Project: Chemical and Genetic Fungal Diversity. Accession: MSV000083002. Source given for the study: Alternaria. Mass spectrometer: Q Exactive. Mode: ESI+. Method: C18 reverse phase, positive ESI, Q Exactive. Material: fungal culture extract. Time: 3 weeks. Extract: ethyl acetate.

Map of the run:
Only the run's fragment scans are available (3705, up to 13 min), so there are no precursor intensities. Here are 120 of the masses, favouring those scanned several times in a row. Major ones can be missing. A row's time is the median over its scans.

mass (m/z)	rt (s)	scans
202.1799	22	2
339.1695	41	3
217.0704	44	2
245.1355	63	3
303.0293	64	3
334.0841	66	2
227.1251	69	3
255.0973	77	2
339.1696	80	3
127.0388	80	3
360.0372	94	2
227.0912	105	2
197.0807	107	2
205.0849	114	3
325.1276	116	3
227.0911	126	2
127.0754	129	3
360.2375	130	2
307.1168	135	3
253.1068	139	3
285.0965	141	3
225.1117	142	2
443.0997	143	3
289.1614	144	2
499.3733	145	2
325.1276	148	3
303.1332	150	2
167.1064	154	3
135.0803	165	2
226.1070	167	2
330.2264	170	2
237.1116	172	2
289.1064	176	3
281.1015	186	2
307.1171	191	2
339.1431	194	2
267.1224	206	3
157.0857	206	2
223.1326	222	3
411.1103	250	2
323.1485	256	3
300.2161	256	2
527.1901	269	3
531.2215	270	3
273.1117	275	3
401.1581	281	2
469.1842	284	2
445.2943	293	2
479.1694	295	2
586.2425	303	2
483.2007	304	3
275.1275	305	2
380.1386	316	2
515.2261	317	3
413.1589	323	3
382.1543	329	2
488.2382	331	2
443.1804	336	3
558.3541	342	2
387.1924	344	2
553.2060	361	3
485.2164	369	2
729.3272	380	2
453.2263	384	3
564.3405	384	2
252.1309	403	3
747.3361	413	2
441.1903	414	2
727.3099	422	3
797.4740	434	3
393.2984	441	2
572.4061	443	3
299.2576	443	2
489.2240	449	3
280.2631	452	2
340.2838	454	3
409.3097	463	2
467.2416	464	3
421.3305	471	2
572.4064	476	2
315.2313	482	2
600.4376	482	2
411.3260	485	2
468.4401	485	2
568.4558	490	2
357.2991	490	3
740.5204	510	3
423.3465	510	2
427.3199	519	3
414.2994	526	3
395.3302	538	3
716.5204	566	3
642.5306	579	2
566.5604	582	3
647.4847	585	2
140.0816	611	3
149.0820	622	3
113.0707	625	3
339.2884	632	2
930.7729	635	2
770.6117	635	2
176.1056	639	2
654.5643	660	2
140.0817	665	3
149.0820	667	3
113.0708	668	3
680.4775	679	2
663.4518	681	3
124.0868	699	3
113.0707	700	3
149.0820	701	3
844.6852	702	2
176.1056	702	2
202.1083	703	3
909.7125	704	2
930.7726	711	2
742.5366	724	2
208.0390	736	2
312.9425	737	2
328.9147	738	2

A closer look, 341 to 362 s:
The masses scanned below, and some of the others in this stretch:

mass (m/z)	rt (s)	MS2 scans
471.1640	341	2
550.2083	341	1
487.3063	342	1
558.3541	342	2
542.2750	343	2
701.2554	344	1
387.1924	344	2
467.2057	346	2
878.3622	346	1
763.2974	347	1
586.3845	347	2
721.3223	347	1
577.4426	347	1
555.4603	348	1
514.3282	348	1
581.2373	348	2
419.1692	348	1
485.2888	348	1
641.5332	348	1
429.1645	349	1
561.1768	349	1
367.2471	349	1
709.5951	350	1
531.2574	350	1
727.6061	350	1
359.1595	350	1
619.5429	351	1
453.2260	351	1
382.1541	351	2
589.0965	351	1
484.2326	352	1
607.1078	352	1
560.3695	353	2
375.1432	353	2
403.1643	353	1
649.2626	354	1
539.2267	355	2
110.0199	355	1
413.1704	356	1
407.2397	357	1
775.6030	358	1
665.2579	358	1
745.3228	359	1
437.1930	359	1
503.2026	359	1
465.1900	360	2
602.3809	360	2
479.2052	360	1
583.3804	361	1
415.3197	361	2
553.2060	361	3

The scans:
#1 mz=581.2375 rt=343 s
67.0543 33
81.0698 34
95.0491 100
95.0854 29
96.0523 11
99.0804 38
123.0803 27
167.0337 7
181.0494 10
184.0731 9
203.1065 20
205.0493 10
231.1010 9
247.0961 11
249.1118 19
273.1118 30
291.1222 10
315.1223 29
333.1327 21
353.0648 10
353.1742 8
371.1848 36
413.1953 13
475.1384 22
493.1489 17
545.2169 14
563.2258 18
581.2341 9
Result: Tentative composition C32H37O10+.
Peaks: 581.2341 C32H37O10+ (precursor); 563.2258 C32H35O9+ (H2O lost); 545.2169 C32H33O8+ (2 H2O lost); 493.1489 C27H25O9+ (C5H12O lost); 413.1953 C24H29O6+; 371.1848 C22H27O5+; 353.1742 C22H25O4+; 353.0648 C19H13O7+; 333.1327 C18H21O6+; 315.1223 C18H19O5+; 291.1222 C16H19O5+; 273.1118 C16H17O4+; 249.1118 C14H17O4+; 247.0961 C14H15O4+; 231.1010 C14H15O3+; 205.0493 C11H9O4+; 203.1065 C13H15O2+; 181.0494 C9H9O4+; 167.0337 C8H7O4+; 123.0803 C8H11O+; 99.0804 C6H11O+; 95.0854 C7H11+; 95.0491 C6H7O+; 81.0698 C6H9+; 67.0543 C5H7+

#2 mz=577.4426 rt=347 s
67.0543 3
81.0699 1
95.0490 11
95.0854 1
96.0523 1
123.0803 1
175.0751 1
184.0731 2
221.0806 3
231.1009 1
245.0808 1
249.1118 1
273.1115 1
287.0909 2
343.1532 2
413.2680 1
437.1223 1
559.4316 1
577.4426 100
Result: Tentative composition C33H62NaO6+. The call may need more than this one scan.
Peaks: 577.4426 C33H62NaO6+ (precursor); 559.4316 C33H60NaO5+ (H2O lost); 175.0751 C11H11O2+; 123.0803 C8H11O+; 95.0854 C7H11+; 95.0490 C6H7O+; 81.0699 C6H9+; 67.0543 C5H7+

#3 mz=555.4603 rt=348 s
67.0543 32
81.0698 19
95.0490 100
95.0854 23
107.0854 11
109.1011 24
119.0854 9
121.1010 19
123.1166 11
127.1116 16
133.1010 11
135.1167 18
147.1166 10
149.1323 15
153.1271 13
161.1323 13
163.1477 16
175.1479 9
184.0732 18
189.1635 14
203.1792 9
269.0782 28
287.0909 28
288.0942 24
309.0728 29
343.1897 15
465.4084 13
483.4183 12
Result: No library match. Formula candidates: C33H63O6+ 0.45. Low-mass fragments fit 163.1477 C12H19+, 161.1323 C12H17+, 153.1271 C10H17O+, 149.1323 C11H17+, 147.1166 C11H15+, 135.1167 C10H15+, 133.1010 C10H13+, 127.1116 C8H15O+, 123.1166 C9H15+, 121.1010 C9H13+, 119.0854 C9H11+, 109.1011 C8H13+, 107.0854 C8H11+, 95.0854 C7H11+, 95.0490 C6H7O+, 81.0698 C6H9+, 67.0543 C5H7+.

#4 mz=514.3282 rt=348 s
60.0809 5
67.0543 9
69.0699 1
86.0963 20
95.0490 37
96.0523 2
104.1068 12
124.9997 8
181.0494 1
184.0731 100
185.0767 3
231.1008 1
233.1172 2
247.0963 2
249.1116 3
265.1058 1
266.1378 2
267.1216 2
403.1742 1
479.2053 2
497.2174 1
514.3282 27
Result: Tentative composition C27H49NO6P+.
Peaks: 514.3282 C27H49NO6P+ (precursor); 184.0731 C5H15NO4P+; 124.9997 C2H6O4P+; 104.1068 C5H14NO+; 95.0490 C6H7O+; 86.0963 C5H12N+; 67.0543 C5H7+; 60.0809 C3H10N+

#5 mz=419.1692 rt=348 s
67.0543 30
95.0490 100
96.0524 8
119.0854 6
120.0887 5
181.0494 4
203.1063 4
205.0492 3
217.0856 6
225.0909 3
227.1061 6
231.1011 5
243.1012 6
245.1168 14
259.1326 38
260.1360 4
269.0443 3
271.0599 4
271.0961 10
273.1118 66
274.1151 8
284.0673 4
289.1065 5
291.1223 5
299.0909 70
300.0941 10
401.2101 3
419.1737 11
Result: Likely formula C22H26O8 ([M+H]+, ion C22H27O8+).
Peaks: 419.1737 C22H27O8+ (precursor); 299.0909 C17H15O5+; 291.1223 C16H19O5+; 289.1065 C16H17O5+; 273.1118 C16H17O4+; 271.0961 C16H15O4+; 271.0599 C15H11O5+; 259.1326 C16H19O3+; 245.1168 C15H17O3+; 243.1012 C15H15O3+; 231.1011 C14H15O3+; 227.1061 C15H15O2+; 217.0856 C13H13O3+; 203.1063 C13H15O2+; 119.0854 C9H11+; 95.0490 C6H7O+; 67.0543 C5H7+

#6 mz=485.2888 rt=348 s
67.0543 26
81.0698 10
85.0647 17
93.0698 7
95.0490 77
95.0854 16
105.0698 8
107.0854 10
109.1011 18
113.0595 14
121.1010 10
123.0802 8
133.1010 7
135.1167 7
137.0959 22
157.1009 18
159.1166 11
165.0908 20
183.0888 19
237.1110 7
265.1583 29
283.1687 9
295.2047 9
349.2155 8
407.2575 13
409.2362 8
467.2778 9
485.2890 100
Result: Composition C29H41O6+; not identified further.
Peaks: 485.2890 C29H41O6+ (precursor); 467.2778 C29H39O5+ (H2O lost); 409.2362 C26H33O4+ (C3H8O2 lost); 407.2575 C27H35O3+ (C2H6O3 lost); 349.2155 C24H29O2+; 295.2047 C21H27O+; 283.1687 C19H23O2+; 265.1583 C19H21O+; 237.1110 C13H17O4+; 165.0908 C10H13O2+; 159.1166 C12H15+; 157.1009 C12H13+; 137.0959 C9H13O+; 135.1167 C10H15+; 133.1010 C10H13+; 123.0802 C8H11O+; 121.1010 C9H13+; 113.0595 C6H9O2+; 109.1011 C8H13+; 107.0854 C8H11+; 105.0698 C8H9+; 95.0854 C7H11+; 95.0490 C6H7O+; 93.0698 C7H9+; 85.0647 C5H9O+; 81.0698 C6H9+; 67.0543 C5H7+

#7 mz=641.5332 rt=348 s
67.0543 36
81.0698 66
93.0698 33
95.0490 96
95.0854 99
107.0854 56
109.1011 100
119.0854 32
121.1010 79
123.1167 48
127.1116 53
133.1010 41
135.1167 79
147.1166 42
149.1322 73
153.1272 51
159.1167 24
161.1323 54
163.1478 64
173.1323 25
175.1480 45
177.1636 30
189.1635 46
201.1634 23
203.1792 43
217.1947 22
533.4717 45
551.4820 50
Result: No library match. Formula candidates: C38H73O7+ 0.74. If right, neutral C38H72O7, [M+H]+. If C38H73O7+: peaks explained: 551.4820 C38H63O2+, 217.1947 C16H25+, 203.1792 C15H23+, 201.1634 C15H21+, 189.1635 C14H21+, 177.1636 C13H21+, 175.1480 C13H19+, 173.1323 C13H17+, 163.1478 C12H19+, 161.1323 C12H17+, 159.1167 C12H15+, 153.1272 C10H17O+, 149.1322 C11H17+, 147.1166 C11H15+, 135.1167 C10H15+, 133.1010 C10H13+, 127.1116 C8H15O+, 123.1167 C9H15+, 121.1010 C9H13+, 119.0854 C9H11+, 109.1011 C8H13+, 107.0854 C8H11+, 95.0854 C7H11+, 95.0490 C6H7O+, 93.0698 C7H9+, 81.0698 C6H9+, 67.0543 C5H7+.

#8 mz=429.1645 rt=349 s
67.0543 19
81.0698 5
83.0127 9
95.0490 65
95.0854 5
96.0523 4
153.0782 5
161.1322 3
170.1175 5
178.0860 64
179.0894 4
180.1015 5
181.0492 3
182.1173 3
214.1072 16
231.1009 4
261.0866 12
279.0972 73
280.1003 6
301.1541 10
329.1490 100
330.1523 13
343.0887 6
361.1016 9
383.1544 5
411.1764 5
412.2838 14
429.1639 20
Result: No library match. Formula candidates: C22H25N2O7+ 0.55. If right, neutral C22H24N2O7, [M+H]+. If C22H25N2O7+: fragments: 361.1016 C17H17N2O7+, 329.1490 C18H21N2O4+, 301.1541 C17H21N2O3+, 279.0972 C13H15N2O5+, 261.0866 C13H13N2O4+, 231.1009 C14H15O3+, 214.1072 C10H16NO4+, 180.1015 C10H14NO2+, 178.0860 C10H12NO2+, 170.1175 C9H16NO2+, 95.0854 C7H11+, 95.0490 C6H7O+, 83.0127 C4H3O2+, 81.0698 C6H9+, 67.0543 C5H7+.

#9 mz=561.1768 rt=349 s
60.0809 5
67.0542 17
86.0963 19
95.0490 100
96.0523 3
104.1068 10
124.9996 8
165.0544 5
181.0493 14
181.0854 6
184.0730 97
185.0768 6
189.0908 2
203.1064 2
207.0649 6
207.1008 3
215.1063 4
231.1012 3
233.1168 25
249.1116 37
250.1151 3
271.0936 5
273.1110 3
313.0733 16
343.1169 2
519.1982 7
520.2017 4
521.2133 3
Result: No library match. No confident formula. Low-mass fragments fit 104.1068 C5H14NO+, 95.0490 C6H7O+, 86.0963 C5H12N+, 67.0542 C5H7+.

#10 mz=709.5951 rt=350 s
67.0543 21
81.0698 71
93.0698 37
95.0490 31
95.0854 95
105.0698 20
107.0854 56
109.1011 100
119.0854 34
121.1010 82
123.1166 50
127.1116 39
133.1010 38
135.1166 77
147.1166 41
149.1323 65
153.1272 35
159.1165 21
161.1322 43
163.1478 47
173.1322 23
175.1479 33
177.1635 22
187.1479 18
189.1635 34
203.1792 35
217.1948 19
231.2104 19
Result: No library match. Formula candidates: C43H81O7+ 0.58. If right, neutral C43H80O7, [M+H]+. If C43H81O7+: fragments: 231.2104 C17H27+, 217.1948 C16H25+, 203.1792 C15H23+, 189.1635 C14H21+, 187.1479 C14H19+, 177.1635 C13H21+, 175.1479 C13H19+, 173.1322 C13H17+, 163.1478 C12H19+, 161.1322 C12H17+, 159.1165 C12H15+, 153.1272 C10H17O+, 149.1323 C11H17+, 147.1166 C11H15+, 135.1166 C10H15+, 133.1010 C10H13+, 127.1116 C8H15O+, 123.1166 C9H15+, 121.1010 C9H13+, 119.0854 C9H11+, 109.1011 C8H13+, 107.0854 C8H11+, 105.0698 C8H9+, 95.0854 C7H11+, 95.0490 C6H7O+, 93.0698 C7H9+, 81.0698 C6H9+, 67.0543 C5H7+.

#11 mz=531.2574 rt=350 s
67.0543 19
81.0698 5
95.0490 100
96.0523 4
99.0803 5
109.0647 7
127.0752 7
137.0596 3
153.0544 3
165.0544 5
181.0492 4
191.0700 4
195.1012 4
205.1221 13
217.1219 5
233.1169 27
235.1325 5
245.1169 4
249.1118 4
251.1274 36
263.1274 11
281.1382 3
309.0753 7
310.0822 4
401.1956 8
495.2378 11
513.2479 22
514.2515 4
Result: Composition C29H39O9+; not identified further.
Peaks: 513.2479 C29H37O8+ (H2O lost); 495.2378 C29H35O7+ (2 H2O lost); 401.1956 C23H29O6+; 263.1274 C15H19O4+; 251.1274 C14H19O4+; 249.1118 C14H17O4+; 245.1169 C15H17O3+; 235.1325 C14H19O3+; 233.1169 C14H17O3+; 217.1219 C14H17O2+; 205.1221 C13H17O2+; 191.0700 C11H11O3+; 165.0544 C9H9O3+; 127.0752 C7H11O2+; 109.0647 C7H9O+; 99.0803 C6H11O+; 95.0490 C6H7O+; 81.0698 C6H9+; 67.0543 C5H7+

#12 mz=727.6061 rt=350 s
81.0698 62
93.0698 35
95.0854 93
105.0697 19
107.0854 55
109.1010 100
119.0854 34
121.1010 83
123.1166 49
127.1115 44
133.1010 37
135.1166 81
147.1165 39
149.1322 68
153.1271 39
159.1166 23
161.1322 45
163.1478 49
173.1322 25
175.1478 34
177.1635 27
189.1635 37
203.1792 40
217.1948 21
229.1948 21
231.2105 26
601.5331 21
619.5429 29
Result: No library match. Formula candidates: C43H83O8+ 0.81. If right, neutral C43H82O8, [M+H]+. If C43H83O8+: assigned product ions: 231.2105 C17H27+, 229.1948 C17H25+, 217.1948 C16H25+, 203.1792 C15H23+, 189.1635 C14H21+, 177.1635 C13H21+, 175.1478 C13H19+, 173.1322 C13H17+, 163.1478 C12H19+, 161.1322 C12H17+, 159.1166 C12H15+, 153.1271 C10H17O+, 149.1322 C11H17+, 147.1165 C11H15+, 135.1166 C10H15+, 133.1010 C10H13+, 127.1115 C8H15O+, 123.1166 C9H15+, 121.1010 C9H13+, 119.0854 C9H11+, 109.1010 C8H13+, 107.0854 C8H11+, 105.0697 C8H9+, 95.0854 C7H11+, 93.0698 C7H9+, 81.0698 C6H9+.

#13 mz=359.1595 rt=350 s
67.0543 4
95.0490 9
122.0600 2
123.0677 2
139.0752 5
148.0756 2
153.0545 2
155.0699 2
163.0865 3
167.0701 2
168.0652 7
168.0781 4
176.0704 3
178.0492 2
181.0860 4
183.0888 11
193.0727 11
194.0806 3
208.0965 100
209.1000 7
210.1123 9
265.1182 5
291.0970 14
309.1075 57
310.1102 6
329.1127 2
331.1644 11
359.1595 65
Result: Likely formula C19H22N2O5 ([M+H]+, ion C19H23N2O5+).
Peaks: 359.1595 C19H23N2O5+ (precursor); 331.1644 C18H23N2O4+ (CO lost); 291.0970 C14H15N2O5+ (C5H8 lost); 265.1182 C13H17N2O4+ (C6H6O lost); 210.1123 C11H16NO3+; 208.0965 C11H14NO3+; 193.0727 C10H11NO3+•; 183.0888 C9H13NO3+•; 181.0860 C10H13O3+; 168.0652 C8H10NO3+; 139.0752 C8H11O2+; 95.0490 C6H7O+

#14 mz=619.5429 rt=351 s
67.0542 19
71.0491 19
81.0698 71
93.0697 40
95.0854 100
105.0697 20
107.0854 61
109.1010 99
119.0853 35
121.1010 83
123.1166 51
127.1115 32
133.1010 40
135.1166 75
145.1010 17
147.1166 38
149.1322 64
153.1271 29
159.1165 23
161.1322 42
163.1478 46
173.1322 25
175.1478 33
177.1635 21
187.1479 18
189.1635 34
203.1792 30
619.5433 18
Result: The ion is best explained as C43H71O2+.
Peaks: 619.5433 C43H71O2+ (precursor); 203.1792 C15H23+; 189.1635 C14H21+; 187.1479 C14H19+; 177.1635 C13H21+; 175.1478 C13H19+; 173.1322 C13H17+; 163.1478 C12H19+; 161.1322 C12H17+; 159.1165 C12H15+; 153.1271 C10H17O+; 149.1322 C11H17+; 147.1166 C11H15+; 145.1010 C11H13+; 135.1166 C10H15+; 133.1010 C10H13+; 127.1115 C8H15O+; 123.1166 C9H15+; 121.1010 C9H13+; 119.0853 C9H11+; 109.1010 C8H13+; 107.0854 C8H11+; 105.0697 C8H9+; 95.0854 C7H11+; 93.0697 C7H9+; 81.0698 C6H9+; 71.0491 C4H7O+; 67.0542 C5H7+

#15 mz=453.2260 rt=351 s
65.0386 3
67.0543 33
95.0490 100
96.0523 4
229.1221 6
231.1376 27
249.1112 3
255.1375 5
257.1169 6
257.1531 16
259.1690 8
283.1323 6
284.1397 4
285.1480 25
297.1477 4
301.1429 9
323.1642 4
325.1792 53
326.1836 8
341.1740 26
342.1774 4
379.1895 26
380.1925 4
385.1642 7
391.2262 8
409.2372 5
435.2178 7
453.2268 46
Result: Composition C27H33O6+; not identified further.
Peaks: 453.2268 C27H33O6+ (precursor); 409.2372 C26H33O4+ (CO2 lost); 391.2262 C26H31O3+ (CH2O3 lost); 385.1642 C22H25O6+ (C5H8 lost); 379.1895 C24H27O4+ (C3H6O2 lost); 341.1740 C21H25O4+; 325.1792 C21H25O3+; 301.1429 C18H21O4+; 285.1480 C18H21O3+; 283.1323 C18H19O3+; 259.1690 C17H23O2+; 257.1531 C17H21O2+; 257.1169 C16H17O3+; 255.1375 C17H19O2+; 231.1376 C15H19O2+; 229.1221 C15H17O2+; 95.0490 C6H7O+; 67.0543 C5H7+

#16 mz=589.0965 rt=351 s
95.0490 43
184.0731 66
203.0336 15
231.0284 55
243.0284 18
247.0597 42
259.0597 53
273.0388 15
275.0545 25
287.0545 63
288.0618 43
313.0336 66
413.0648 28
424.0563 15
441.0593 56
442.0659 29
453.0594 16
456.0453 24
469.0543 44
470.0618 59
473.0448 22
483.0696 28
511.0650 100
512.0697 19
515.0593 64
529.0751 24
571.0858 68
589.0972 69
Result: Level 4: C30H21O13+.
Peaks: 589.0972 C30H21O13+ (precursor); 571.0858 C30H19O12+ (H2O lost); 529.0751 C28H17O11+ (C2H4O2 lost); 515.0593 C27H15O11+ (C3H6O2 lost); 511.0650 C28H15O10+ (C2H6O3 lost); 483.0696 C27H15O9+; 470.0618 C26H14O9+•; 441.0593 C25H13O8+; 413.0648 C24H13O7+; 313.0336 C16H9O7+; 288.0618 C15H12O6+•; 287.0545 C15H11O6+; 275.0545 C14H11O6+; 273.0388 C14H9O6+; 259.0597 C14H11O5+; 247.0597 C13H11O5+; 243.0284 C13H7O5+; 231.0284 C12H7O5+; 203.0336 C11H7O4+; 95.0490 C6H7O+

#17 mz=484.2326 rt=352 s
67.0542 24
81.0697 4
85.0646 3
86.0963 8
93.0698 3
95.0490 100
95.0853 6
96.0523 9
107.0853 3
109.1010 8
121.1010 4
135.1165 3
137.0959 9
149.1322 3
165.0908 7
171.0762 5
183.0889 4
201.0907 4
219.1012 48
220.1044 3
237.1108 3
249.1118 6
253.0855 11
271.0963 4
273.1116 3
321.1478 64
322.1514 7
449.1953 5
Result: Likely formula C27H30O7 ([M+NH4]+, ion C27H34NO7+).
Peaks: 449.1953 C27H29O6+ (H2O + NH3 lost); 321.1478 C21H21O3+; 253.0855 C16H13O3+; 249.1118 C14H17O4+; 219.1012 C13H15O3+; 165.0908 C10H13O2+; 137.0959 C9H13O+; 121.1010 C9H13+; 109.1010 C8H13+; 95.0853 C7H11+; 95.0490 C6H7O+; 81.0697 C6H9+; 67.0542 C5H7+

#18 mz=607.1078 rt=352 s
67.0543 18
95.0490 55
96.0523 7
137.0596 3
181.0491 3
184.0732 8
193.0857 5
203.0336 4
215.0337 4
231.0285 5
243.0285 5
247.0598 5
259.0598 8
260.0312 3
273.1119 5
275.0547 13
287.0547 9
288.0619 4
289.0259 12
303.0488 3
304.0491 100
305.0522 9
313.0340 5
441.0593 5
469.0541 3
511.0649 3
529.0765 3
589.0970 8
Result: Tentative composition C30H23O14+.

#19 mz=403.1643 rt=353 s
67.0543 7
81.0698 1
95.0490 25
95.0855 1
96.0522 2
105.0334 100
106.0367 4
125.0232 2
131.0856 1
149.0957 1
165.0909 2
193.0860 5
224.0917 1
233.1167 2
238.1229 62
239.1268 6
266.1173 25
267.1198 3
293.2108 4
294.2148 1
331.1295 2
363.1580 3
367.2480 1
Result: Likely formula C24H22N2O4 ([M+H]+, ion C24H23N2O4+).
Peaks: 266.1173 C17H16NO2+; 238.1229 C16H16NO+; 193.0860 C11H13O3+; 105.0334 C7H5O+; 95.0490 C6H7O+; 67.0543 C5H7+

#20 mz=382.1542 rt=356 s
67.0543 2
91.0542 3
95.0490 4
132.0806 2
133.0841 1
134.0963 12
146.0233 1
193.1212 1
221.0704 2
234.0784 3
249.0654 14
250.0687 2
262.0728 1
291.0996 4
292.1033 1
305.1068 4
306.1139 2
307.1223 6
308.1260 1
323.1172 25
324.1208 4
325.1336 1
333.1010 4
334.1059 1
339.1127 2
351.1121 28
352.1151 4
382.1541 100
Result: [M+H]+ of C24H19N3O2, probably Benzomalvin-A, CN1C(=O)c2ccccc2-n2c(nc3ccccc3c2=O)C1Cc1ccccc1. Likely class: Pyrimidodiazepines.
Structure candidates for C24H19N3O2 [M+H]+, most likely first: 0.87 Benzomalvin-A, CN1C(=O)c2ccccc2-n2c(nc3ccccc3c2=O)C1Cc1ccccc1; 0.13 something else
Peaks: 382.1541 C24H20N3O2+ (precursor); 351.1121 C23H15N2O2+ (CH5N lost); 339.1127 C22H15N2O2+ (C2H5N lost); 333.1010 C23H13N2O+; 323.1172 C22H15N2O+ (C2H5NO lost); 307.1223 C22H15N2+ (C2H5NO2 lost); 305.1068 C22H13N2+ (C2H7NO2 lost); 291.0996 C17H13N3O2+•; 249.0654 C15H9N2O2+; 234.0784 C15H10N2O+•; 221.0704 C14H9N2O+; 134.0963 C9H12N+; 132.0806 C9H10N+; 95.0490 C6H7O+; 91.0542 C7H7+ benzyl/tropylium; 67.0543 C5H7+

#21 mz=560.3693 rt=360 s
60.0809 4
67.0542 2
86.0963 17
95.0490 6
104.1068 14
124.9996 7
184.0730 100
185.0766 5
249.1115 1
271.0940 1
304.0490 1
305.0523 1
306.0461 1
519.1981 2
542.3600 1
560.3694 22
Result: LPC 21:3, C29H54NO7P, [M+H]+; lysophosphatidylcholine by its class-specific fragments. The chain is known only by its carbons and double bonds.
Peaks: 560.3694 C29H55NO7P+ (precursor); 184.0730 C5H15NO4P+; 124.9996 C2H6O4P+; 104.1068 C5H14NO+; 95.0490 C6H7O+; 86.0963 C5H12N+; 60.0809 C3H10N+

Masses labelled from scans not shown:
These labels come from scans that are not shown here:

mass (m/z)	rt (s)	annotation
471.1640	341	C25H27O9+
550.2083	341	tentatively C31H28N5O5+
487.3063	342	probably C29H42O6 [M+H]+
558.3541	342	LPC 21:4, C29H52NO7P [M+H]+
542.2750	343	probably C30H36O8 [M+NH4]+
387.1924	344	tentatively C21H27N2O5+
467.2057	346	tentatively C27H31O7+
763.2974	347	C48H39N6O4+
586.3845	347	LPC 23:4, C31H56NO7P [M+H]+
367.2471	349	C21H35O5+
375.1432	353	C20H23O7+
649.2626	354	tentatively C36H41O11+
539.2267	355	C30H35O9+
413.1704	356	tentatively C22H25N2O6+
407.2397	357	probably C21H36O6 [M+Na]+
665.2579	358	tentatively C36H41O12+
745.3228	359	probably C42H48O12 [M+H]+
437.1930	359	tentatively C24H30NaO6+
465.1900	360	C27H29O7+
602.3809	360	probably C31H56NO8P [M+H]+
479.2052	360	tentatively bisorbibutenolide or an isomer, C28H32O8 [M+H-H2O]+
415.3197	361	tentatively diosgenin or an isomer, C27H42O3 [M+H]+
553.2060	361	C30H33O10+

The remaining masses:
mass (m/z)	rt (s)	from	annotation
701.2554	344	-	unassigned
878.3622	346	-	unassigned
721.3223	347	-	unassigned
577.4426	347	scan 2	tentatively C33H62NaO6+
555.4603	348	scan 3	unassigned
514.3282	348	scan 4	tentatively C27H49NO6P+
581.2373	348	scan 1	tentatively C32H37O10+
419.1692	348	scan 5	probably C22H26O8 [M+H]+
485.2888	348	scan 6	C29H41O6+
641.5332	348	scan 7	unassigned
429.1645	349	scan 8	unassigned
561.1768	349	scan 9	unassigned
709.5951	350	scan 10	unassigned
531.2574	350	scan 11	C29H39O9+
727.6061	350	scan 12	unassigned
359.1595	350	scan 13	probably C19H22N2O5 [M+H]+
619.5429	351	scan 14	C43H71O2+
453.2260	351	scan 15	C27H33O6+
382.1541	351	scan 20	likely Benzomalvin-A, C24H19N3O2 [M+H]+
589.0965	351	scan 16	C30H21O13+
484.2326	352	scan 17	probably C27H30O7 [M+NH4]+
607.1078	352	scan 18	tentatively C30H23O14+
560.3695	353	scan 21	LPC 21:3, C29H54NO7P [M+H]+
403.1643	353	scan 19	probably C24H22N2O4 [M+H]+
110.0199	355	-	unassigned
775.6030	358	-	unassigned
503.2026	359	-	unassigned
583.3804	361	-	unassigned